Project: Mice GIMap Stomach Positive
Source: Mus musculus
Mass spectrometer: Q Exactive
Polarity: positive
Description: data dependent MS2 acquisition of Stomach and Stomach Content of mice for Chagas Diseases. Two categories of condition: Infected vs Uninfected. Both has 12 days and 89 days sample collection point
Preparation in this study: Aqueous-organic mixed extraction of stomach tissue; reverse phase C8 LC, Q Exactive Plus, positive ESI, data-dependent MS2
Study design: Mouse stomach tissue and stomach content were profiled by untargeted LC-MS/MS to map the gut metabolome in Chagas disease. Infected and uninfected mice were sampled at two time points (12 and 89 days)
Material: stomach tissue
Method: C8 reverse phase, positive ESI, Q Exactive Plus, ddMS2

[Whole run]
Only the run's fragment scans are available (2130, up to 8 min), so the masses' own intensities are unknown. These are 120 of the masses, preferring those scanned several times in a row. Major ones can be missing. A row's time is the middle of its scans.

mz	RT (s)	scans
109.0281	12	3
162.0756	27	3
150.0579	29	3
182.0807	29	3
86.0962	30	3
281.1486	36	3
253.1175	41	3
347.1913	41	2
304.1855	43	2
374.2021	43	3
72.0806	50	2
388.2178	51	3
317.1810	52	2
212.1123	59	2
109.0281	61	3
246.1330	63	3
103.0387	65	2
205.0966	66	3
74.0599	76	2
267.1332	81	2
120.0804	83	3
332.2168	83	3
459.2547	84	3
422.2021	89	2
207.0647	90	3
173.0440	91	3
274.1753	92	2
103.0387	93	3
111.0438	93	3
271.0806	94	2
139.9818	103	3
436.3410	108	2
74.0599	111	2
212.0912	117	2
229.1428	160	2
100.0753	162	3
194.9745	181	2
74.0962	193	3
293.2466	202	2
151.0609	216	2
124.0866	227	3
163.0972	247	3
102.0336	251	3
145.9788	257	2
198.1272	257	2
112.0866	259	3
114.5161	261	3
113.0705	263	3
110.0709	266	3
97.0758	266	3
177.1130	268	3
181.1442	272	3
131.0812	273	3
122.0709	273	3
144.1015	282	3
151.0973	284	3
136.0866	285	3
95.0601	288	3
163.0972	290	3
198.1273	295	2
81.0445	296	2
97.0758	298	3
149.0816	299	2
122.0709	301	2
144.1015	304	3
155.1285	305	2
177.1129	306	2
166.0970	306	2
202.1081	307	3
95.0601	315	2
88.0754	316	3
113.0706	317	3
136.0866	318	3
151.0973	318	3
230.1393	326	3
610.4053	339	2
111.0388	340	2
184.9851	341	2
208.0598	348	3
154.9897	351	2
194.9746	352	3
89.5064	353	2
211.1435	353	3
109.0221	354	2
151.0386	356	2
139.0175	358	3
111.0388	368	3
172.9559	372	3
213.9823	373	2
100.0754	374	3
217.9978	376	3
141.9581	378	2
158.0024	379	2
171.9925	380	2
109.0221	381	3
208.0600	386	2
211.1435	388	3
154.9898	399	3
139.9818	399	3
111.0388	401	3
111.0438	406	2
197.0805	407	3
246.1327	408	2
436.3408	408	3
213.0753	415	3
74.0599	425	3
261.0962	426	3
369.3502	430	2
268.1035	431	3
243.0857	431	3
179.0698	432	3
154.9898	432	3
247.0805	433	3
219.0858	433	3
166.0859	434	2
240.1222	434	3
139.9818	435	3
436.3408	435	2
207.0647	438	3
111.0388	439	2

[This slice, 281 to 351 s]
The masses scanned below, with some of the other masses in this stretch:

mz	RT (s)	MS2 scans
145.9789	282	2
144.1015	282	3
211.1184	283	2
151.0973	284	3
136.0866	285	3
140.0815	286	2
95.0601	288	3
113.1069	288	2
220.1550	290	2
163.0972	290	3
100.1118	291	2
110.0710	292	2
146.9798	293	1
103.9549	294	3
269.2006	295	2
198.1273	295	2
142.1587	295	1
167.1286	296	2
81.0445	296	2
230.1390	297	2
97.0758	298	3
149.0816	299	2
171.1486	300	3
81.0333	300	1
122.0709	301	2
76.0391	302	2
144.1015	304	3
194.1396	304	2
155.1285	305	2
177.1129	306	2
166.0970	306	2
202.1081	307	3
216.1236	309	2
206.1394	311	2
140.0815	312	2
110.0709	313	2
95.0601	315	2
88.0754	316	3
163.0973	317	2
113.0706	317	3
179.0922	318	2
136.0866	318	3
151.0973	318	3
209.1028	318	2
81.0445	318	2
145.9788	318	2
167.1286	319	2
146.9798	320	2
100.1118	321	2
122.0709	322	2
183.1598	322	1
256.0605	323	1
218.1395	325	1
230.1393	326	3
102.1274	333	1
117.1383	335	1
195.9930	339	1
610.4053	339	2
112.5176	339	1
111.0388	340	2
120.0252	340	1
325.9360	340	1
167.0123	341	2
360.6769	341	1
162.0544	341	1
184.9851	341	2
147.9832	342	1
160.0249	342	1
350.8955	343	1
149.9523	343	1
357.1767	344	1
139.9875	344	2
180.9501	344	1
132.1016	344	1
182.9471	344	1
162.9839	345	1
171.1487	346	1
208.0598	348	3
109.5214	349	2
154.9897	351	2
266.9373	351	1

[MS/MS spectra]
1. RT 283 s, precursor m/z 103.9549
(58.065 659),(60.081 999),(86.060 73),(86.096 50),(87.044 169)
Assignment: Unassigned.

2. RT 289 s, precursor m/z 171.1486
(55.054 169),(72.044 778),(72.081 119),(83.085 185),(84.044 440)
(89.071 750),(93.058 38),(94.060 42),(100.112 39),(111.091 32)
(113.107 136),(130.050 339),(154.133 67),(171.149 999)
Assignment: Likely formula C9H18N2O ([M+H]+, ion C9H19N2O+).
Assigned peaks:
- 55.054: C4H7+
- 72.044: C3H6NO+ (loss of C6H13N)
- 72.081: C4H10N+ (loss of C5H9NO)
- 83.085: C6H11+ (loss of C3H8N2O)
- 84.044: C4H6NO+ (loss of C5H13N)
- 89.071: C3H9N2O+ (loss of C6H10)
- 100.112: C6H14N+ (loss of C3H5NO)
- 111.091: C6H11N2+ (loss of C3H8O)
- 113.107: C6H13N2+ (loss of C3H6O)
- 171.149: C9H19N2O+ precursor

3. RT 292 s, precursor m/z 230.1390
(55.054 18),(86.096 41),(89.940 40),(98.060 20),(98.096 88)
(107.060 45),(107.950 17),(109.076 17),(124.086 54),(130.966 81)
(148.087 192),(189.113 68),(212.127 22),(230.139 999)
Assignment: Best ion formula, uncertain: C12H16N5+.
Assigned peaks:
- 55.054: C4H7+
- 86.096: C5H12N+
- 98.096: C6H12N+
- 107.060: C6H7N2+
- 109.076: C6H9N2+
- 124.086: C6H10N3+
- 148.087: C8H10N3+ (loss of C4H6N2)
- 189.113: C10H13N4+ (loss of C2H3N)
- 230.139: C12H16N5+ precursor

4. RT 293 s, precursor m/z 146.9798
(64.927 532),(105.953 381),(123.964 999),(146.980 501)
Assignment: Likely inorganic or metal-containing ion.

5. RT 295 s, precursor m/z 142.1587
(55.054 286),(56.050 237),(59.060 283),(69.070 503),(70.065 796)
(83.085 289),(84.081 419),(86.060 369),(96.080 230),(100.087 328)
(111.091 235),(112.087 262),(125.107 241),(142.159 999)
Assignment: Ion formula C9H20N+; adduct and structure open.

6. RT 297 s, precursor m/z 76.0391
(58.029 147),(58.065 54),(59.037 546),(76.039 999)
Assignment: Likely formula C2H5NO2 ([M+H]+, ion C2H6NO2+).
Assigned peaks:
- 58.029: C2H4NO+ (loss of H2O)
- 76.039: C2H6NO2+ precursor
Candidates for C2H5NO2 [M+H]+, with the chance of each:
- 0.22 aci-nitroethane, CC=[N+]([O-])O
- 0.11 Acetohydroxamic acid, CC(=O)NO
- 0.04 N-hydroxy-N-methylformamide, CN(O)C=O
- 0.03 N-methoxymethanimine oxide, C=[N+]([O-])OC
- 0.60 none of these

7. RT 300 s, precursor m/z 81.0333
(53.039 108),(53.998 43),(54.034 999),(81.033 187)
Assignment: Ion formula C5H5O+; adduct and structure open. Possibly formed in the source. Much of the strong signal is not assigned to this ion.

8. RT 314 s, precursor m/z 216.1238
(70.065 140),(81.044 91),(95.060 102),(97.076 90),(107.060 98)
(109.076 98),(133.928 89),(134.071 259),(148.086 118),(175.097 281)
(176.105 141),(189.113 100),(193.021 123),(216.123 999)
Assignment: Best ion formula, uncertain: C11H14N5+.
Assigned peaks:
- 70.065: C4H8N+
- 81.044: C4H5N2+
- 95.060: C5H7N2+
- 97.076: C5H9N2+
- 107.060: C6H7N2+
- 109.076: C6H9N2+
- 134.071: C7H8N3+ (loss of C4H6N2)
- 148.086: C8H10N3+ (loss of C3H4N2)
- 175.097: C9H11N4+ (loss of C2H3N)
- 176.105: C9H12N4+•
- 189.113: C10H13N4+ (loss of HCN)
- 216.123: C11H14N5+ precursor

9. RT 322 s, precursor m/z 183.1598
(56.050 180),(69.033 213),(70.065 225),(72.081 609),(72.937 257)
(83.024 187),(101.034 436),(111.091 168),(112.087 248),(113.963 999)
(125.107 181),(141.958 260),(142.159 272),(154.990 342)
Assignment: Best ion formula, uncertain: C9H19N4+.

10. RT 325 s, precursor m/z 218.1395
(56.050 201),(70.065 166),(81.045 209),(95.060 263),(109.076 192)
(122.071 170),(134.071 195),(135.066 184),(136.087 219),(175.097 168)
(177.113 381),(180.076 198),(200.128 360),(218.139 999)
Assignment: Ion formula C11H16N5+; adduct and structure open. This ion alone may not settle the call.
Assigned peaks:
- 56.050: C3H6N+
- 70.065: C4H8N+
- 81.045: C4H5N2+
- 95.060: C5H7N2+
- 109.076: C6H9N2+
- 122.071: C6H8N3+ (loss of C5H8N2)
- 134.071: C7H8N3+ (loss of C4H8N2)
- 135.066: C6H7N4+ (loss of C5H9N)
- 136.087: C7H10N3+ (loss of C4H6N2)
- 175.097: C9H11N4+ (loss of C2H5N)
- 218.139: C11H16N5+ precursor

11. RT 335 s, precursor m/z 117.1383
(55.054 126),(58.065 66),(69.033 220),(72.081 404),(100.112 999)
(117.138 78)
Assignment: Likely formula C6H16N2 ([M+H]+, ion C6H17N2+). Likely class: Organonitrogen compounds.
Assigned peaks:
- 55.054: C4H7+
- 58.065: C3H8N+ (loss of C3H9N)
- 72.081: C4H10N+ (loss of C2H7N)
- 100.112: C6H14N+ (loss of NH3)
- 117.138: C6H17N2+ precursor

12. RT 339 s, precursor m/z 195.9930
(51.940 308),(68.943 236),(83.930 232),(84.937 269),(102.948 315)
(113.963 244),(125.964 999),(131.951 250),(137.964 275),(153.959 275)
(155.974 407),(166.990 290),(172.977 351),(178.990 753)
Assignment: Likely inorganic or metal-containing ion.

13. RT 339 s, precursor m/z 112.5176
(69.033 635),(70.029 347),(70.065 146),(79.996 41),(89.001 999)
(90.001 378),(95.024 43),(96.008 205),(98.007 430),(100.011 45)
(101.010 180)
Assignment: No confident match or formula.

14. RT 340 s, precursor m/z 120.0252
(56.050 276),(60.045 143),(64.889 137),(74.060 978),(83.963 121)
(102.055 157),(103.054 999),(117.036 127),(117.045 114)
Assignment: Not annotated.

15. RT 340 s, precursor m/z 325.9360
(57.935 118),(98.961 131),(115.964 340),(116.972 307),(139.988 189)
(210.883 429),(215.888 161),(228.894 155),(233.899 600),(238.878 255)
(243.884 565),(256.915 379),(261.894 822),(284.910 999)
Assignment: Likely inorganic or metal-containing ion.

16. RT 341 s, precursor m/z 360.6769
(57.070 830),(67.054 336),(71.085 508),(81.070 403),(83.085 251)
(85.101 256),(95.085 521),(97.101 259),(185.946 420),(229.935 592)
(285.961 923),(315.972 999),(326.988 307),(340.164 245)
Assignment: Small ions: 97.101 C7H13+, 95.085 C7H11+, 85.101 C6H13+, 83.085 C6H11+, 81.070 C6H9+, 71.085 C5H11+, 67.054 C5H7+, 57.070 C4H9+.

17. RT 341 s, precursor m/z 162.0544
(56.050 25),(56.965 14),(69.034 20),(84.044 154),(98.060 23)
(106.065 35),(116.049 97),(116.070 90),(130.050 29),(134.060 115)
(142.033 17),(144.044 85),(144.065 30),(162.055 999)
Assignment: Ion formula C9H8NO2+; adduct and structure open.

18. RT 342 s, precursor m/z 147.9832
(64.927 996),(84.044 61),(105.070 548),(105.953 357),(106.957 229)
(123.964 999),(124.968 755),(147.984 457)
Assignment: Likely inorganic or metal-containing ion.

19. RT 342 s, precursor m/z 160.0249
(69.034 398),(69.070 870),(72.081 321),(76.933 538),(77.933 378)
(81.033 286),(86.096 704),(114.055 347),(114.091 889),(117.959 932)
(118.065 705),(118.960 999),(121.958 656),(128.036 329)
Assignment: Small ions: 81.033 C5H5O+.

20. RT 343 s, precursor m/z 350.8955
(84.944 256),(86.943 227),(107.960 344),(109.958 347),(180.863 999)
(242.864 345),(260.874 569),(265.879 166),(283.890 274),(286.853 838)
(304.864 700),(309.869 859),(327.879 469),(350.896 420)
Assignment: Likely inorganic or metal-containing ion.

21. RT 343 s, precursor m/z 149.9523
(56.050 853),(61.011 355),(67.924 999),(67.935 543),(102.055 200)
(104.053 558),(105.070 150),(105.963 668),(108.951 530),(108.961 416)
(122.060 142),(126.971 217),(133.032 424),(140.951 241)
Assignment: Likely inorganic or metal-containing ion. This scan alone may not settle the call.

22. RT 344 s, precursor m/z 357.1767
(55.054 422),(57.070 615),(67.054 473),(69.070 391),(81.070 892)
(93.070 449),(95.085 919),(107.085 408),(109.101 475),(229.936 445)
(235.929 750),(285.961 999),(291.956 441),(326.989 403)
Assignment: Small ions: 109.101 C8H13+, 107.085 C8H11+, 95.085 C7H11+, 93.070 C7H9+, 81.070 C6H9+, 69.070 C5H9+, 67.054 C5H7+, 57.070 C4H9+, 55.054 C4H7+.

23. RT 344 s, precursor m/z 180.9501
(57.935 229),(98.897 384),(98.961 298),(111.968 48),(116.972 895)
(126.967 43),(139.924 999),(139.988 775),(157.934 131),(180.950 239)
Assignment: Likely inorganic or metal-containing ion.

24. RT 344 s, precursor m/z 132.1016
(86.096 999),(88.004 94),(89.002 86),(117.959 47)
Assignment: Likely formula C6H13NO2 ([M+H]+, ion C6H14NO2+). Likely class: Carboxylic acids and derivatives.
Assigned peaks:
- 86.096: C5H12N+ (loss of CH2O2)
Candidates for C6H13NO2 [M+H]+, with the chance of each:
- 0.13 Leucine, CC(C)CC(N)C(=O)O
- 0.06 Isoleucine, CCC(C)C(N)C(=O)O
- 0.04 Norleucine, CCCCC(N)C(=O)O
- 0.77 none of these

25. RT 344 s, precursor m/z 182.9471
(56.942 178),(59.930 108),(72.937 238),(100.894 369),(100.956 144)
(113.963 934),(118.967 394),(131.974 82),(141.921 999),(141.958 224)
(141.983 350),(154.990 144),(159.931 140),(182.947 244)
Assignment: Likely inorganic or metal-containing ion.

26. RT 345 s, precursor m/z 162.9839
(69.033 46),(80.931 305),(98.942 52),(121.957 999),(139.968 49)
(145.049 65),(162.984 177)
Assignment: Likely inorganic or metal-containing ion.

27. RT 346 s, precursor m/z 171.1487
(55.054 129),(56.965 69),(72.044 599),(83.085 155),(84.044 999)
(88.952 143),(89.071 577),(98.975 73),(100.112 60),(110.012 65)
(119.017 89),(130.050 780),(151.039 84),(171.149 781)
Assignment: Likely formula C9H18N2O ([M+H]+, ion C9H19N2O+).
Assigned peaks:
- 55.054: C4H7+
- 72.044: C3H6NO+ (loss of C6H13N)
- 83.085: C6H11+ (loss of C3H8N2O)
- 84.044: C4H6NO+ (loss of C5H13N)
- 89.071: C3H9N2O+ (loss of C6H10)
- 100.112: C6H14N+ (loss of C3H5NO)
- 171.149: C9H19N2O+ precursor

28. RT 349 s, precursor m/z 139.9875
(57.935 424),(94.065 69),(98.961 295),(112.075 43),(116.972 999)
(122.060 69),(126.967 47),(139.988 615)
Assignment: Likely inorganic or metal-containing ion. This scan alone may not settle the call.

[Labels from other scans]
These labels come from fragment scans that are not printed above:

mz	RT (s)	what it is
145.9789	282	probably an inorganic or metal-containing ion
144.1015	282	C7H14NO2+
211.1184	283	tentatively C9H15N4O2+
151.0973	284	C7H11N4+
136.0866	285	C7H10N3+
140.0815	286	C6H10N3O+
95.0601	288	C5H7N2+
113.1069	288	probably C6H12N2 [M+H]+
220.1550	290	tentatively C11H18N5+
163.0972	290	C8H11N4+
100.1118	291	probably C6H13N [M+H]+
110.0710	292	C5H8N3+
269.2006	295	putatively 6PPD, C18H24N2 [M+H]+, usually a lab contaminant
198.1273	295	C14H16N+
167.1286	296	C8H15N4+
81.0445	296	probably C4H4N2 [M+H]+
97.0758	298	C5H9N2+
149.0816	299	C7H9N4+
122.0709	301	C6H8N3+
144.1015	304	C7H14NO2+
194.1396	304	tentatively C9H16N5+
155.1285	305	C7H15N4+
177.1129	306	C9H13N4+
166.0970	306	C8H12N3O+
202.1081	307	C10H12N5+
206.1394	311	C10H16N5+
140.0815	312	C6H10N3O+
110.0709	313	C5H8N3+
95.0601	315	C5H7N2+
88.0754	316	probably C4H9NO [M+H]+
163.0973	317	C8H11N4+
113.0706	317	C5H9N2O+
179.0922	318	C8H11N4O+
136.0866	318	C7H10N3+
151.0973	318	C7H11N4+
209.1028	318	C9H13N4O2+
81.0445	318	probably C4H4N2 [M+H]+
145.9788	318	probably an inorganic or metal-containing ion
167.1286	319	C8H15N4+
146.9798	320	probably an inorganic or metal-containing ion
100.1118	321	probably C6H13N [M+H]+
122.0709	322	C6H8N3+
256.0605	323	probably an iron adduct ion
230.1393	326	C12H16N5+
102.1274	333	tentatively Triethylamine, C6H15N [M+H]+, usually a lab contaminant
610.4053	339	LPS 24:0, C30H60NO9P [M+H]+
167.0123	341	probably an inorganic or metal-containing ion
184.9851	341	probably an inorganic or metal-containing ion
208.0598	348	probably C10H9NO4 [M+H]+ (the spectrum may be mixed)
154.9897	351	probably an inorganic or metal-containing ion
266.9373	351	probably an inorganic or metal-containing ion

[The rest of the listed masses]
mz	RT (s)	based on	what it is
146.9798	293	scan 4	probably an inorganic or metal-containing ion
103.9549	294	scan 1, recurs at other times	not assigned (perhaps background, or a peak's tail)
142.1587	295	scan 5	probably C9H20N+
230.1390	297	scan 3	tentatively C12H16N5+
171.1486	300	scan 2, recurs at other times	probably C9H18N2O [M+H]+ (perhaps background, or a peak's tail)
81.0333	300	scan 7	probably C5H5O+ (the spectrum may be mixed)
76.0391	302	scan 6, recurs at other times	probably C2H5NO2 [M+H]+ (perhaps background, or a peak's tail)
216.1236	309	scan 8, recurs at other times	tentatively C11H14N5+ (perhaps background, or a peak's tail)
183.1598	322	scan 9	tentatively C9H19N4+
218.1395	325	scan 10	probably C11H16N5+
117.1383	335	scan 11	probably C6H16N2 [M+H]+
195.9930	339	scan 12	probably an inorganic or metal-containing ion
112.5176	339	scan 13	not assigned
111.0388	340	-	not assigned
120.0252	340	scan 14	not assigned
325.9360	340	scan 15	probably an inorganic or metal-containing ion
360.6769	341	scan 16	not assigned
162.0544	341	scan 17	probably C9H8NO2+
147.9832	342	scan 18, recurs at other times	probably an inorganic or metal-containing ion (perhaps background, or a peak's tail)
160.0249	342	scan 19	not assigned
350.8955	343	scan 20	probably an inorganic or metal-containing ion
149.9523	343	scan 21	probably an inorganic or metal-containing ion
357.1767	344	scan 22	not assigned
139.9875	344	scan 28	probably an inorganic or metal-containing ion
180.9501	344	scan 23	probably an inorganic or metal-containing ion
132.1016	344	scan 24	probably C6H13NO2 [M+H]+
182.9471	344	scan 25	probably an inorganic or metal-containing ion
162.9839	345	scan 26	probably an inorganic or metal-containing ion
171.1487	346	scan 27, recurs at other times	probably C9H18N2O [M+H]+ (perhaps background, or a peak's tail)
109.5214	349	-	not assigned